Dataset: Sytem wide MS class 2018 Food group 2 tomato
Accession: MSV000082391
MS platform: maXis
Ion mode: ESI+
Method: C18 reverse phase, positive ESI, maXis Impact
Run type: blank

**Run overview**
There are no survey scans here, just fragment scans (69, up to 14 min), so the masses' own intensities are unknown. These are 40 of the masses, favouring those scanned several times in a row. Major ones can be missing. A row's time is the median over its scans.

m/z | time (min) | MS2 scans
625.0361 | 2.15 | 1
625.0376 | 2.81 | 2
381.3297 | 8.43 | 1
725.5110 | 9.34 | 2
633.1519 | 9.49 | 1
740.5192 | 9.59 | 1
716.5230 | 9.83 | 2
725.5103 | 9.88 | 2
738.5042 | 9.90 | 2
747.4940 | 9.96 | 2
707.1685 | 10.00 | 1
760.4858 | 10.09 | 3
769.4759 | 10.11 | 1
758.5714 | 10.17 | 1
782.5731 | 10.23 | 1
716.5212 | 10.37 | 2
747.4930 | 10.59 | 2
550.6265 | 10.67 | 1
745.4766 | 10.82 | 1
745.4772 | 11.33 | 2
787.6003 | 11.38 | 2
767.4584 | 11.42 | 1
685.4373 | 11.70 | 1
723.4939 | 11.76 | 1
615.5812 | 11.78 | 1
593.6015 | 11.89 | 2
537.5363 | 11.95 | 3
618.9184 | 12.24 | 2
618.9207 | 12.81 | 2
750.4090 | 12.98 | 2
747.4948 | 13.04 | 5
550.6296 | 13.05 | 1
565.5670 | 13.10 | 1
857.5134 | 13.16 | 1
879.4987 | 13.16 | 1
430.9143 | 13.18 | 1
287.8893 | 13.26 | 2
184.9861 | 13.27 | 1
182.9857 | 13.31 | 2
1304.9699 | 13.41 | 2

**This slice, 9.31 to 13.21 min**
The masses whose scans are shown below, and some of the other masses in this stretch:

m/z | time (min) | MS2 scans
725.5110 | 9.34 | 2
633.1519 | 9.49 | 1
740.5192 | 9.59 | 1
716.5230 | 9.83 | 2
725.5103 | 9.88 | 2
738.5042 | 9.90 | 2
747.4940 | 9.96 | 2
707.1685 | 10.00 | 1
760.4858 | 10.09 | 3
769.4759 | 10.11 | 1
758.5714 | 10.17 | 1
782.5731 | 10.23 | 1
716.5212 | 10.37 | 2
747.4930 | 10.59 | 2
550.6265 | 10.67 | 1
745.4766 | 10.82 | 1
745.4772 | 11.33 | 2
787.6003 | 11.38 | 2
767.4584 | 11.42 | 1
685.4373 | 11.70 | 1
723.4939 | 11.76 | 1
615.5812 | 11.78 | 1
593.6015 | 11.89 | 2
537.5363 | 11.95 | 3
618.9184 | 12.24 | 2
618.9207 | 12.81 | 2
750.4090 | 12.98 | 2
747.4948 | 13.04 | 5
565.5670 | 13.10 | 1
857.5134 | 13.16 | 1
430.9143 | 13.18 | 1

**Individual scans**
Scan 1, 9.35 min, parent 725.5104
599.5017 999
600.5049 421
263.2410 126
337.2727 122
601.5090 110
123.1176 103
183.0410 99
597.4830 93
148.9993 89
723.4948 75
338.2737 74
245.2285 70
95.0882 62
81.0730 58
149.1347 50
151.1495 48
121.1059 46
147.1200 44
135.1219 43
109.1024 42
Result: Ion C41H74O8P+, likely [M+H]+ of C41H73O8P; structure open. Estimated probability 0.98.
Peak assignments: 599.5017 = C39H67O4+ loss of C2H7O4P; 337.2727 = C21H37O3+; 183.0410 = C5H12O5P+; 148.9993 = C4H6O4P+; 123.1176 = C9H15+; 109.1024 = C8H13+

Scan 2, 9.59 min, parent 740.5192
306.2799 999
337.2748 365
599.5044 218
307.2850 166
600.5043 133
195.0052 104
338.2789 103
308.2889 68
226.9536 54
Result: Tentatively LNAPE 18:2/N-18:2, CCCCCC=CCC=CCCCCCCCC(=O)NCCOP(=O)(O)OCC(O)COC(=O)CCCCCCCC=CCC=CCCCCC or a related isomer (C41H74NO8P, [M+H]+). Estimated probability 0.65.
Peak assignments: 599.5044 = C39H67O4+ loss of C2H8NO4P; 337.2748 = C21H37O3+; 306.2799 = C20H36NO+; 195.0052 = C5H8O6P+

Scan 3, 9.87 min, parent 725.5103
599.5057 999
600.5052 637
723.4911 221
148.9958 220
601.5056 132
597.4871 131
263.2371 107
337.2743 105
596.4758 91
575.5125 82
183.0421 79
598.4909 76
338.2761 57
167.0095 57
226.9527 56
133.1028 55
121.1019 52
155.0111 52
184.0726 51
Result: Tentatively CCCCCC=CCC=CCCCCCCCC(=O)OCC(COP(=O)(O)OCC)OC(=O)CCCCCCCC=CCC=CCCCCC or a related isomer (C41H73O8P, [M+H]+). Estimated probability 0.52. Class: Glycerophospholipids.
Peak assignments: 599.5057 = C39H67O4+ loss of C2H7O4P; 337.2743 = C21H37O3+; 263.2371 = C18H31O+; 183.0421 = C5H12O5P+; 155.0111 = C3H8O5P+; 121.1019 = C9H13+

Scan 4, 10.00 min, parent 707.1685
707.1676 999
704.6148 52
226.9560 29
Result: Likely siloxane background ion. A better scan would help confirm this. Estimated probability 0.93.

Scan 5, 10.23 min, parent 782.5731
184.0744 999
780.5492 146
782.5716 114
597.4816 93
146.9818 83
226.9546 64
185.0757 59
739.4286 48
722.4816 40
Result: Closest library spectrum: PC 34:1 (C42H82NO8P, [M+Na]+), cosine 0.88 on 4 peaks; too weak to name it.

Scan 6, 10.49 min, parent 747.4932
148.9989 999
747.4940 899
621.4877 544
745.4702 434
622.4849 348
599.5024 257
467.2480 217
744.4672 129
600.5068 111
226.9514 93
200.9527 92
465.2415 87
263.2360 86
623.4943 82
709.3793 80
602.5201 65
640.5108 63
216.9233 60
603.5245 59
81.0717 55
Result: Composition C41H73NaO8P+; not identified further.

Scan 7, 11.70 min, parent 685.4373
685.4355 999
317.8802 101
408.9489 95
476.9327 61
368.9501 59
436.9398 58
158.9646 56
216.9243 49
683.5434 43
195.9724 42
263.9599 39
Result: Composition C42H63NaO4P+; not identified further. This ion alone may not settle the call.

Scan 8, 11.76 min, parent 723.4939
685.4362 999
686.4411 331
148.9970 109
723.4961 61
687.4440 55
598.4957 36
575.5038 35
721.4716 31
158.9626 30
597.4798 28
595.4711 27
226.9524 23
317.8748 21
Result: Composition C39H73NaO8P+; not identified further. A better scan would help confirm this. Much of the strong signal is not assigned to this ion.

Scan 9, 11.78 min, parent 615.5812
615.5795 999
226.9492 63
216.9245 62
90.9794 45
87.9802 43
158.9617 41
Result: Likely inorganic or metal-containing ion. Estimated probability 0.80.

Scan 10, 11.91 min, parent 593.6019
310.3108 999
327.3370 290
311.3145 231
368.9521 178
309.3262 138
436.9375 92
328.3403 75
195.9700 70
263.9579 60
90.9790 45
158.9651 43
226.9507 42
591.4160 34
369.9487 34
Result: Likely CCCCCCCCCCCCCCCCCC(=O)NCCNC(=O)CCCCCCCCCCCCCCCCC or a close isomer (C38H76N2O2, [M+H]+). Estimated probability 0.74. Class: Fatty Acyls.
Peak assignments: 327.3370 = C20H43N2O+; 310.3108 = C20H40NO+; 309.3262 = C20H41N2+

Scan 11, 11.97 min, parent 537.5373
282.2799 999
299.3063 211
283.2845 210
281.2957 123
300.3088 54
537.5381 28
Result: Tentatively N-[2-(hexadecanoylamino)ethyl]hexadecanamide, CCCCCCCCCCCCCCCC(=O)NCCNC(=O)CCCCCCCCCCCCCCC or a related isomer (C34H68N2O2, [M+H]+). Estimated probability 0.68. Class: Fatty Acyls.
Peak assignments: 537.5381 = precursor; 299.3063 = C18H39N2O+; 282.2799 = C18H36NO+; 281.2957 = C18H37N2+

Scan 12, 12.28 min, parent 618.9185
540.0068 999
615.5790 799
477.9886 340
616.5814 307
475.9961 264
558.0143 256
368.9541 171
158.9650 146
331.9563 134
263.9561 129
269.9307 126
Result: Likely inorganic or metal-containing ion. A better scan would help confirm this. Estimated probability 0.78.

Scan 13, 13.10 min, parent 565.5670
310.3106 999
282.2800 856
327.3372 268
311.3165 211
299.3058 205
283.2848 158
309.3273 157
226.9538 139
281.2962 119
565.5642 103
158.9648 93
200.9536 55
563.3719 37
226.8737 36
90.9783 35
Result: Likely N-[2-(hexadecanoylamino)ethyl]octadecanamide, CCCCCCCCCCCCCCCCCC(=O)NCCNC(=O)CCCCCCCCCCCCCCC or a close isomer (C36H72N2O2, [M+H]+). Estimated probability 0.73. Class: Fatty Acyls.
Peak assignments: 565.5642 = precursor; 327.3372 = C20H43N2O+; 310.3106 = C20H40NO+; 309.3273 = C20H41N2+; 299.3058 = C18H39N2O+; 282.2800 = C18H36NO+; 281.2962 = C18H37N2+

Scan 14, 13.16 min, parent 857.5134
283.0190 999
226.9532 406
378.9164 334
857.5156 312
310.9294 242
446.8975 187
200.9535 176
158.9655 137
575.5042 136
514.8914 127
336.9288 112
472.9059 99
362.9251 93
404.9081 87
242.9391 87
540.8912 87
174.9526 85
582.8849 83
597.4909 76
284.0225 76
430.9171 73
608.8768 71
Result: Composition C43H79NaO13P+; not identified further. A better scan would help confirm this. Much of the strong signal is not assigned to this ion.

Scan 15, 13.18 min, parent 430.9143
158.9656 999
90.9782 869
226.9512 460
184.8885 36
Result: Likely salt cluster ion. Estimated probability 0.84.

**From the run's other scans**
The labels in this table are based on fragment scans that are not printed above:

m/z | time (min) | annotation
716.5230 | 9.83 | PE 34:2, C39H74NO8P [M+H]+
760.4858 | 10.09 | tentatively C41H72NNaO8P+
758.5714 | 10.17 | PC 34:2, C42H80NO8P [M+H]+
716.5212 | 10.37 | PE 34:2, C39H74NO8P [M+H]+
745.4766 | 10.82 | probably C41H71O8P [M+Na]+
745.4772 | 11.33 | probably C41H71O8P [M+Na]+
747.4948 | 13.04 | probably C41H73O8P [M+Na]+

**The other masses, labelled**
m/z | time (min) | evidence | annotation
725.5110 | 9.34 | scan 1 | probably C41H73O8P [M+H]+
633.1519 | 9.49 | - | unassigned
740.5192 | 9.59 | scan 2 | tentatively LNAPE 18:2/N-18:2 or an isomer, C41H74NO8P [M+H]+
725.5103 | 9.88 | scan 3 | tentatively CCCCCC=CCC=CCCCCCCCC(=O)OCC(COP(=O)(O)OCC)OC(=O)CCCCCCCC=CCC=CCCCCC or an isomer, C41H73O8P [M+H]+
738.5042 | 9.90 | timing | probably [M+Na]+ of the molecule that gives 716.5230 (PE 34:2)
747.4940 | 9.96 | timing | probably [M+Na]+ of the molecule that gives 725.5103 (C41H73O8P)
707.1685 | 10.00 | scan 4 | probably a siloxane background ion
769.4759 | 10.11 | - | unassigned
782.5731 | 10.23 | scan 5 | unassigned
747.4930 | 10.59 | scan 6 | probably C41H73NaO8P+
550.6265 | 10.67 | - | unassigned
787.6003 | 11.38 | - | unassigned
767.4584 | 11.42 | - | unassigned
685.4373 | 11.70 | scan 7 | probably C42H63NaO4P+
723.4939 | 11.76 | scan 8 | probably C39H73NaO8P+ (the spectrum may be mixed)
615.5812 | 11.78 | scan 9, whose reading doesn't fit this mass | unassigned
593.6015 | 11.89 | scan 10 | likely CCCCCCCCCCCCCCCCCC(=O)NCCNC(=O)CCCCCCCCCCCCCCCCC or an isomer, C38H76N2O2 [M+H]+, usually a lab contaminant
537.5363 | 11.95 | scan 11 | tentatively N-[2-(hexadecanoylamino)ethyl]hexadecanamide or an isomer, C34H68N2O2 [M+H]+, usually a lab contaminant
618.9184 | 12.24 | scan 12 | probably an inorganic or metal-containing ion
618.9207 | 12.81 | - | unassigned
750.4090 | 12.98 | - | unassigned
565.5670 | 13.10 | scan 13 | likely N-[2-(hexadecanoylamino)ethyl]octadecanamide or an isomer, C36H72N2O2 [M+H]+, usually a lab contaminant
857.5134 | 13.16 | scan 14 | probably C43H79NaO13P+ (the spectrum may be mixed)
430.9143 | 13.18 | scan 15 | probably a salt cluster ion

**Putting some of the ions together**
- At 9.83 min, 2 masses probably come from one molecule, PE 34:2 (C39H74NO8P): 716.5230 [M+H]+ and 738.5042 [M+Na]+.
- At 9.88 min, 2 masses probably come from one molecule, tentatively CCCCCC=CCC=CCCCCCCCC(=O)OCC(COP(=O)(O)OCC)OC(=O)CCCCCCCC=CCC=CCCCCC or an isomer (C41H73O8P): 725.5103 [M+H]+ and 747.4940 [M+Na]+.